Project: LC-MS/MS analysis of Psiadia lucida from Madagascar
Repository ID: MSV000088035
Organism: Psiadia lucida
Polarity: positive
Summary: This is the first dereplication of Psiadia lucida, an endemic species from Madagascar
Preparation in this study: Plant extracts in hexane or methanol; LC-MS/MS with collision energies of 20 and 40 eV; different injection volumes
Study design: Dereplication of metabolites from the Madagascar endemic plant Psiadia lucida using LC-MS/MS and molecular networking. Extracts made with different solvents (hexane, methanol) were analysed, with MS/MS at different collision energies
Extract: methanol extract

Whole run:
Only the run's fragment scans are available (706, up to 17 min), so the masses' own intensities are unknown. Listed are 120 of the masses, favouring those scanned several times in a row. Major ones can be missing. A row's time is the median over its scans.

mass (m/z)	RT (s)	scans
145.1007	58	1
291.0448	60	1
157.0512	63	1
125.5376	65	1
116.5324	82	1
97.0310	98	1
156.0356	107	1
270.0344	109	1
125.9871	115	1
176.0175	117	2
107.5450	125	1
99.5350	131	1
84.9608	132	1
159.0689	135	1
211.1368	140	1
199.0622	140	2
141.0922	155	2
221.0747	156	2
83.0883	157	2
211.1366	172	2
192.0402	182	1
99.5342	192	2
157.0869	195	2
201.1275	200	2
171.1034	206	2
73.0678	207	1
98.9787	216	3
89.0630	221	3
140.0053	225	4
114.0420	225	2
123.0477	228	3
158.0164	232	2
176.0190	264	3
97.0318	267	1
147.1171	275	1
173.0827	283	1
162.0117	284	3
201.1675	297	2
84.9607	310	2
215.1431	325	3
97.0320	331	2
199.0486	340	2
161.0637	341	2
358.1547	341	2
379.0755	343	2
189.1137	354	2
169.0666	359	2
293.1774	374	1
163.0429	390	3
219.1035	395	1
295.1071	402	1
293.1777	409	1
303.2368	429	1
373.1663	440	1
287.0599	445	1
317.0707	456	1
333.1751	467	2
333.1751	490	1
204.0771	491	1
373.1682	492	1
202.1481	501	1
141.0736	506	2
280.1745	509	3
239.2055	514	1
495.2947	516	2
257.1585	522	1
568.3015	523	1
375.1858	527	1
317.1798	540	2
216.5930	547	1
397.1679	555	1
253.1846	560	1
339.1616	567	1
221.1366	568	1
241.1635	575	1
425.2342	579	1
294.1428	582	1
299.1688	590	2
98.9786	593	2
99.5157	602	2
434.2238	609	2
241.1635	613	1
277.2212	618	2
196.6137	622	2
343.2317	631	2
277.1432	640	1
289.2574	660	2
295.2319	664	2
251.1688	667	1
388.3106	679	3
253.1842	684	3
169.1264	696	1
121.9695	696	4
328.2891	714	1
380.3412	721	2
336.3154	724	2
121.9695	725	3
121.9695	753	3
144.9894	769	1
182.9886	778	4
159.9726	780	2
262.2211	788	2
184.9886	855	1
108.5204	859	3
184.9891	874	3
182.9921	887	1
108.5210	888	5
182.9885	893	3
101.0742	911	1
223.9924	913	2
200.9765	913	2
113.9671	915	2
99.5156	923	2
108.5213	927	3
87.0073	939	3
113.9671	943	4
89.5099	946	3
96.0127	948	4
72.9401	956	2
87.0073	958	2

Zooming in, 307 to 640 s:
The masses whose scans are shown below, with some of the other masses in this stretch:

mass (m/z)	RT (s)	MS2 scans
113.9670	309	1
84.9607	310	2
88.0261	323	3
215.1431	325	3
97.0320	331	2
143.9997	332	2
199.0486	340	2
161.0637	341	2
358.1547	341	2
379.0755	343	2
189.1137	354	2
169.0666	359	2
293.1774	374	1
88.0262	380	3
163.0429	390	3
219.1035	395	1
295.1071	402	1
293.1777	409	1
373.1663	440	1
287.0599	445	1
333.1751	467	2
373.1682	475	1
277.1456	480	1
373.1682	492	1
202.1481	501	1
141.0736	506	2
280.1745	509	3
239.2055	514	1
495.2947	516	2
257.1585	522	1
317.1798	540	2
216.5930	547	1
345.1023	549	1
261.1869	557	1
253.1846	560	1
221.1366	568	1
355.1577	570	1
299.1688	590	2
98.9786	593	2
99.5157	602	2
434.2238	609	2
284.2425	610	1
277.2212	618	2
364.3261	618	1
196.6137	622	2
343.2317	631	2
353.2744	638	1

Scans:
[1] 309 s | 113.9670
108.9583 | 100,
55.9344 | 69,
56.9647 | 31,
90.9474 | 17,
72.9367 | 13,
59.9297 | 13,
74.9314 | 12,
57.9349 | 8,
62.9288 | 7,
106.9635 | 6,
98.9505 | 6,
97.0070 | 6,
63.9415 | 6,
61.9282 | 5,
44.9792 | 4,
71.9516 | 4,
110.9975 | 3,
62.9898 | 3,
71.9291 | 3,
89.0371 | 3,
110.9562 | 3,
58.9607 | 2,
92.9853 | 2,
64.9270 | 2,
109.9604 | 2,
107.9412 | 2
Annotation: Reads as inorganic or metal-containing ion. Confidence 0.80.

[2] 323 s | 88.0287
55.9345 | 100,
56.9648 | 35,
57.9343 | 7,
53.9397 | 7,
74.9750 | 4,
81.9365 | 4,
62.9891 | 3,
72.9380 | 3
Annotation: Reads as inorganic or metal-containing ion. Confidence 0.80.

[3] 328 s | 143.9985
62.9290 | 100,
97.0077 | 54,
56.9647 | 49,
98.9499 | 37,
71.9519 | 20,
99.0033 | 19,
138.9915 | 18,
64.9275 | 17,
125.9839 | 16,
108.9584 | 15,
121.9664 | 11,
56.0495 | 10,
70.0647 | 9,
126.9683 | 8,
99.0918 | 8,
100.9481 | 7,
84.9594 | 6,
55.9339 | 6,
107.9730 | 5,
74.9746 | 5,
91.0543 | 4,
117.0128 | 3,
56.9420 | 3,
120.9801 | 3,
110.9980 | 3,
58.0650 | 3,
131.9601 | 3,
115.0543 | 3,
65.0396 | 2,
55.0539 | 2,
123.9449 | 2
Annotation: Reads as inorganic or metal-containing ion. Confidence 0.80.

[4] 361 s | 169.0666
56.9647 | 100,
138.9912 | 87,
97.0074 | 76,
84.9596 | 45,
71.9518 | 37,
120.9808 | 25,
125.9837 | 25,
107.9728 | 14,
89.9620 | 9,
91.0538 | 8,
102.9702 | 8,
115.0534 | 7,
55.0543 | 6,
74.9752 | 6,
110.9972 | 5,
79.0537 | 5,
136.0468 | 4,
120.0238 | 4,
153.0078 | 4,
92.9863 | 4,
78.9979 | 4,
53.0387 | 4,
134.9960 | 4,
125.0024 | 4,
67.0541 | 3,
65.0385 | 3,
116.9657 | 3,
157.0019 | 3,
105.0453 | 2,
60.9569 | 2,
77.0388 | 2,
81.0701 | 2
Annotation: Likely calcium adduct ion: CaC6H13N2O+. Confidence 0.62.

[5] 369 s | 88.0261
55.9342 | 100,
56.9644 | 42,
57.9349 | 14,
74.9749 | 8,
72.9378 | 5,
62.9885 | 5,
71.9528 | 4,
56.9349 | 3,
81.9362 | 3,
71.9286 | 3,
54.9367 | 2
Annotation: Reads as inorganic or metal-containing ion. Confidence 0.80.

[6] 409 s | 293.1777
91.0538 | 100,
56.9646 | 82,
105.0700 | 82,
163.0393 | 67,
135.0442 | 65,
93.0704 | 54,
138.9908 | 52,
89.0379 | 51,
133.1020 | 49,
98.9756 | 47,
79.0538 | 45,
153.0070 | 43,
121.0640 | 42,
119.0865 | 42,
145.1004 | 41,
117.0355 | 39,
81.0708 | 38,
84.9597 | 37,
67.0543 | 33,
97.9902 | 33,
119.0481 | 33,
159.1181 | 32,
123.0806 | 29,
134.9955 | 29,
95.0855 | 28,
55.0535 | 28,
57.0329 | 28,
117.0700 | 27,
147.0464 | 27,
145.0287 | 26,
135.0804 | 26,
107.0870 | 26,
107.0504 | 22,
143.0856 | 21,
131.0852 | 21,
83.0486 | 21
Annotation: Assigned ions: 163.0393 C9H7O3+, 105.0700 C8H9+, 91.0538 C7H7+. Ion formula probably C17H25O4+. Confidence 0.54.

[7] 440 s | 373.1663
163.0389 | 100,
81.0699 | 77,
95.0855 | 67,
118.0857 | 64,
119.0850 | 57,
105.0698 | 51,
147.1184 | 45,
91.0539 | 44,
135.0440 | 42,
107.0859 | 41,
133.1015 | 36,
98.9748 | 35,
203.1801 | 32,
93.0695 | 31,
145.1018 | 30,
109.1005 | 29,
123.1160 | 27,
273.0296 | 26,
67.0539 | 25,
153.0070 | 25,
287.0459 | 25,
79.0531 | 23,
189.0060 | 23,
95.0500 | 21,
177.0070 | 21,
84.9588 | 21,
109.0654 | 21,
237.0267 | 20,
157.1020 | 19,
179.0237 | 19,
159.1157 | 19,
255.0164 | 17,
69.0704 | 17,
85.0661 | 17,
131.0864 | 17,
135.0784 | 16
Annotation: Ion formula probably C19H26NaO6+. The call may need more than this one scan. Confidence 0.56.

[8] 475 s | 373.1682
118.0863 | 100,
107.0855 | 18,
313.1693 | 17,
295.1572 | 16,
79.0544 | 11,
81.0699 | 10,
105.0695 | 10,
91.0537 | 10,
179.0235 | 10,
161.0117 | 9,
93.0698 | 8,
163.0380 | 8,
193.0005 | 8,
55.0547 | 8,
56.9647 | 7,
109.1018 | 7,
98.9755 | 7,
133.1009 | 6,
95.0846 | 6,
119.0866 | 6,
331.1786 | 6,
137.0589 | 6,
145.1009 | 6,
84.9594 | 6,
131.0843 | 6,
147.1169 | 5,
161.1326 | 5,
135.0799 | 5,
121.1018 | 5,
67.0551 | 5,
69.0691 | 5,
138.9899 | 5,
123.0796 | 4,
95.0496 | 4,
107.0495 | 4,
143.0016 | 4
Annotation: Ion formula probably C19H26NaO6+. The call may need more than this one scan. Much of the strong signal is not assigned to this ion.

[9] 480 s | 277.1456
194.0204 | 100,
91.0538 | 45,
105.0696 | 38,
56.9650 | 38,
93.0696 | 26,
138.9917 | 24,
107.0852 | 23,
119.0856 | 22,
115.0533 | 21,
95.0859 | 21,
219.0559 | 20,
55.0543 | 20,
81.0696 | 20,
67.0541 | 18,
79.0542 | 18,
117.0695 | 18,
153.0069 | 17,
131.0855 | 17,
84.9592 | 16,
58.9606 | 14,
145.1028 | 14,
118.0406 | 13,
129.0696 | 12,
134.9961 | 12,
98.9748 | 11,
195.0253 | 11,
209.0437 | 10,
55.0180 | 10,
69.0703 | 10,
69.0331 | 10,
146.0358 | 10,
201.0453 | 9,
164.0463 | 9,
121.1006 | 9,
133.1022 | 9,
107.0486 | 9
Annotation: Ion formula probably C14H22NaO4+. The call may need more than this one scan. Confidence 0.55.

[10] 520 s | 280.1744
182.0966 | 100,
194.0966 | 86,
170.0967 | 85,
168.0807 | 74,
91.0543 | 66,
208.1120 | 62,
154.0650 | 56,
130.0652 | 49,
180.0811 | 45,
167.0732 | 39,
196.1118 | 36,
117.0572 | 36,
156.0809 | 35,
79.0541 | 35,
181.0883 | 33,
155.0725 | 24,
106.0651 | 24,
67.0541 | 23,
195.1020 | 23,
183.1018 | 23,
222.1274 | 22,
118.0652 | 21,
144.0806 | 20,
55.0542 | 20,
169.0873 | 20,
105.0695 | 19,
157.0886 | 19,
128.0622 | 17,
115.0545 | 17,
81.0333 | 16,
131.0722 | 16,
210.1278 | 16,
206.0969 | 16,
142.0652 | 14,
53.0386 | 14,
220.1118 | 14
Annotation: Ion formula probably C19H22NO+. Confidence 0.61.

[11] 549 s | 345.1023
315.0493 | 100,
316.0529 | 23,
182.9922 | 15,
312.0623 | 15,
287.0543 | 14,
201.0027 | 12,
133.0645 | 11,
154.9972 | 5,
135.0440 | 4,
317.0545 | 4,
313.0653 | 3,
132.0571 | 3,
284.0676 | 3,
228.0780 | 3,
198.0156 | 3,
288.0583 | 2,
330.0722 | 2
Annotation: Likely Nevadensin, COc1ccc(-c2cc(=O)c3c(O)c(OC)c(O)c(OC)c3o2)cc1 (C18H16O7, [M+H]+). Confidence 0.78. Likely class: Flavonoids.
Chance of each structure for C18H16O7 [M+H]+:
- 0.78 Nevadensin, COc1ccc(-c2cc(=O)c3c(O)c(OC)c(O)c(OC)c3o2)cc1
- 0.22 not listed

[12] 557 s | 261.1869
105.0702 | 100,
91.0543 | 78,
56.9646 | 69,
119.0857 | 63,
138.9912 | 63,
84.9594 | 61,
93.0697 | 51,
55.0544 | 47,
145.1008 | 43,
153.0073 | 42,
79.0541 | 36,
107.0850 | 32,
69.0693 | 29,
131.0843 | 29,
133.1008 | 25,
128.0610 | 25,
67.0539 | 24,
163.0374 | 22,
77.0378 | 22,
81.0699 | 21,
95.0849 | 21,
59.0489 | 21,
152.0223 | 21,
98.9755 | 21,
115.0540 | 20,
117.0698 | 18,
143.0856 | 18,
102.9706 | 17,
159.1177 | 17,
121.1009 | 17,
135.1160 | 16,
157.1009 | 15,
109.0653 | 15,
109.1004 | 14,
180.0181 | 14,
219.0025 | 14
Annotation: Ion formula probably C17H25O2+. Confidence 0.56.

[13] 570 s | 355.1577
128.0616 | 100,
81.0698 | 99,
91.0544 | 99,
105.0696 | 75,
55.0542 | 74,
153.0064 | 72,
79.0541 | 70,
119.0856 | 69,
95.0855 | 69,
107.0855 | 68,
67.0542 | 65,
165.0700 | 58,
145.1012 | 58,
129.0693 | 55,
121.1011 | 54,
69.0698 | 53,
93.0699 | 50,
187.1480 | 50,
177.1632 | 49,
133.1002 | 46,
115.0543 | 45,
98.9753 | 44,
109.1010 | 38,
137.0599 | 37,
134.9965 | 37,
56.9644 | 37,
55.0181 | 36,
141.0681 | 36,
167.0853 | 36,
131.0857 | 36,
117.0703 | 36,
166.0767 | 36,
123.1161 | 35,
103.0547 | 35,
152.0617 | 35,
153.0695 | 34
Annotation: Ion formula probably C18H27O5S+. Confidence 0.54.

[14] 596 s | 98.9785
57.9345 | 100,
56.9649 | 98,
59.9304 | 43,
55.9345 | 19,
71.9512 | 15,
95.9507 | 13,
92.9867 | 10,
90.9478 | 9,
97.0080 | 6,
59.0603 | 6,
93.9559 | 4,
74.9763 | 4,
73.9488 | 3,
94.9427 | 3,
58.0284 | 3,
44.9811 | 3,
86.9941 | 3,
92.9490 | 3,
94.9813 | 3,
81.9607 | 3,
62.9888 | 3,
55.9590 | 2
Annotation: Reads as inorganic or metal-containing ion. Confidence 0.80.

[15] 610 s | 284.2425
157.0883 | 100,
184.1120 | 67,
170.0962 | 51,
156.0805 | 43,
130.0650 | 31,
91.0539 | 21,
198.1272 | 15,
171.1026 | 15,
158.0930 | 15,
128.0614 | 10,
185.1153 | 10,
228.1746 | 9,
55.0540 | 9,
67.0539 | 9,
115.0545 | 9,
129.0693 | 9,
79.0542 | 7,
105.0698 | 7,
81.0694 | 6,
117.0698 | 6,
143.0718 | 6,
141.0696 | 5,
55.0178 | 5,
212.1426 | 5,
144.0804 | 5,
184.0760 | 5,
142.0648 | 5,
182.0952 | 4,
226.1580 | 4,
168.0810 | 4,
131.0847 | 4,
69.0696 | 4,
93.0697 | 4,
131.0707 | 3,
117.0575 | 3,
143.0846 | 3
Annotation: Ion formula probably C20H30N+. A better scan would help confirm this. Confidence 0.53.

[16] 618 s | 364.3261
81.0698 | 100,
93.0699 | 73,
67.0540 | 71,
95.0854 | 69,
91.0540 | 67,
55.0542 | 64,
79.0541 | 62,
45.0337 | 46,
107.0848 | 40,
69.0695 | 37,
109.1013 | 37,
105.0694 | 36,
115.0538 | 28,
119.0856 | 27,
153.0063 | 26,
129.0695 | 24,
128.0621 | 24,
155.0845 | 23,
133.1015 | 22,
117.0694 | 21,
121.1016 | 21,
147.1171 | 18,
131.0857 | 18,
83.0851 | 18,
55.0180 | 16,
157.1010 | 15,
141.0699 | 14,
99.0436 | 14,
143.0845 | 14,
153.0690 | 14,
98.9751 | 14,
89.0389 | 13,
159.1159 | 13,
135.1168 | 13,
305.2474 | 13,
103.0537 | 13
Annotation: C23H42NO2+; most likely C23H42NO2 as [M]+. No structure assigned. A better scan would help confirm this. Confidence 0.77.

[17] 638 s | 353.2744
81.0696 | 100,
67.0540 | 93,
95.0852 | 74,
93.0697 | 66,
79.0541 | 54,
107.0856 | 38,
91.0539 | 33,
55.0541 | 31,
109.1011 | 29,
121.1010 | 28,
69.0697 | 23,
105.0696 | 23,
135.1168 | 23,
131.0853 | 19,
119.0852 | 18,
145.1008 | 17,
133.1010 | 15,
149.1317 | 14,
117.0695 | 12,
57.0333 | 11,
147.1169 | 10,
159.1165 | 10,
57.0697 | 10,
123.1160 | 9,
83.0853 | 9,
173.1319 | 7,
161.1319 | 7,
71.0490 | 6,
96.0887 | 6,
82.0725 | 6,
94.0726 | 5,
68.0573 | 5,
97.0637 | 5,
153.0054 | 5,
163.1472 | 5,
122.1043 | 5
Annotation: Assigned product ions: 107.0856 C8H11+, 95.0852 C7H11+, 93.0697 C7H9+, 81.0696 C6H9+, 79.0541 C6H7+, 67.0540 C5H7+. Tentatively the lipid MG 18:3 (C21H36O4, [M+H]+). Confidence 0.56.

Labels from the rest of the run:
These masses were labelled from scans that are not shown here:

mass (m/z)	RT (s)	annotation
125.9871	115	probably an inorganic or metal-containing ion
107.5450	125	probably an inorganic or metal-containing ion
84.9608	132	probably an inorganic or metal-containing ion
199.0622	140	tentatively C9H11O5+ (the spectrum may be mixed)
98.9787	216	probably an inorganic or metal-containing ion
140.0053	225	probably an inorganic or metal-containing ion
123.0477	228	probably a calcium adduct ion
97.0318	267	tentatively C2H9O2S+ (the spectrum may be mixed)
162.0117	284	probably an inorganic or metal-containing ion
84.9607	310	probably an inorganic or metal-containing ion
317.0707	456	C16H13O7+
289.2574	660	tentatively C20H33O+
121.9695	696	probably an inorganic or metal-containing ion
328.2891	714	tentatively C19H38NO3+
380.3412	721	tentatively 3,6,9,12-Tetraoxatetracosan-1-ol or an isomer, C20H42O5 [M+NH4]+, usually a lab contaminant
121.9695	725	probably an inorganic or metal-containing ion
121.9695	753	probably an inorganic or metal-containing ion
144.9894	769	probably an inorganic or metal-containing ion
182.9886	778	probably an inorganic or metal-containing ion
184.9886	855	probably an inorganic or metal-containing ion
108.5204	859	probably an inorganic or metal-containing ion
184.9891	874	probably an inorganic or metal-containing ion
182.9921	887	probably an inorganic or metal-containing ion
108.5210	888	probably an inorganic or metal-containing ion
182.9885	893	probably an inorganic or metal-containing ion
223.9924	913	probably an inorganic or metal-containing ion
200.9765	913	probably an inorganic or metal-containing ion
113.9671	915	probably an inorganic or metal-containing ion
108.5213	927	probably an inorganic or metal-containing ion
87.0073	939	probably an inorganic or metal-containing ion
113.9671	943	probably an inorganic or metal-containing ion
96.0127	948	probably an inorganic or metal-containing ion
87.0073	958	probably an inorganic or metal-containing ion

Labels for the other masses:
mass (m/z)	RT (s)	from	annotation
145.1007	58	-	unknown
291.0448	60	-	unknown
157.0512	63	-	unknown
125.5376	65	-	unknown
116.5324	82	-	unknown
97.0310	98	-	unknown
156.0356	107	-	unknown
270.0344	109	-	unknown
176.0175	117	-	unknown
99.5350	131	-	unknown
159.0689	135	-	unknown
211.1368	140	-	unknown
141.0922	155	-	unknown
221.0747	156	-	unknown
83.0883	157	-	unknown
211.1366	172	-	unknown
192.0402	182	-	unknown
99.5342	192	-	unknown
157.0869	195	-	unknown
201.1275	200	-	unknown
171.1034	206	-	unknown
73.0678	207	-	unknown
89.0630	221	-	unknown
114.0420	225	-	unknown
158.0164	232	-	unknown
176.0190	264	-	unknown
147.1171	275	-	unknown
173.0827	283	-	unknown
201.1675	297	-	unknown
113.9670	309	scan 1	probably an inorganic or metal-containing ion
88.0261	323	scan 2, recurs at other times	probably an inorganic or metal-containing ion (perhaps background, or a peak's tail)
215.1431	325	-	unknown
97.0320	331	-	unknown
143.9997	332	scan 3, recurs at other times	probably an inorganic or metal-containing ion (perhaps background, or a peak's tail)
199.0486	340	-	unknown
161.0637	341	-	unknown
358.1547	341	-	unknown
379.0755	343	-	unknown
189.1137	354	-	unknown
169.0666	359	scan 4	probably a calcium adduct ion
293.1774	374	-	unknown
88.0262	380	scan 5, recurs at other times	probably an inorganic or metal-containing ion (perhaps background, or a peak's tail)
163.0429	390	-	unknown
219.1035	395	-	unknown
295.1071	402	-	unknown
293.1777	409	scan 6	tentatively C17H25O4+
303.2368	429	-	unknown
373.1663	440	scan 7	tentatively C19H26NaO6+
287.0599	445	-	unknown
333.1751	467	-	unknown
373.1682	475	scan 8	tentatively C19H26NaO6+ (the spectrum may be mixed)
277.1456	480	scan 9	tentatively C14H22NaO4+
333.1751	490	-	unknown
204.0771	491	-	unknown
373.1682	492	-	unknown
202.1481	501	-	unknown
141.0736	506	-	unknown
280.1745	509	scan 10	tentatively C19H22NO+
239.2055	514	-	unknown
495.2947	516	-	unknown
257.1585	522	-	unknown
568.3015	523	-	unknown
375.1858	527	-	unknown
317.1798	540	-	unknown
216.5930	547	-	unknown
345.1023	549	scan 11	likely Nevadensin, C18H16O7 [M+H]+
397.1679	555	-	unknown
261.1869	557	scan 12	tentatively C17H25O2+
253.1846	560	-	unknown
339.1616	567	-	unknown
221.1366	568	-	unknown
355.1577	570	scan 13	tentatively C18H27O5S+
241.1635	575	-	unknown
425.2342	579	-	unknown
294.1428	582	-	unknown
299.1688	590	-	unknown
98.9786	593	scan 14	probably an inorganic or metal-containing ion
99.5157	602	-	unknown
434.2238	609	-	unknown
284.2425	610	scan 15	tentatively C20H30N+
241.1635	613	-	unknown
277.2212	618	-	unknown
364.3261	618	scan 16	probably C23H42NO2 [M]+
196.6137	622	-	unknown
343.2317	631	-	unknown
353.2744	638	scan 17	tentatively MG 18:3, C21H36O4 [M+H]+
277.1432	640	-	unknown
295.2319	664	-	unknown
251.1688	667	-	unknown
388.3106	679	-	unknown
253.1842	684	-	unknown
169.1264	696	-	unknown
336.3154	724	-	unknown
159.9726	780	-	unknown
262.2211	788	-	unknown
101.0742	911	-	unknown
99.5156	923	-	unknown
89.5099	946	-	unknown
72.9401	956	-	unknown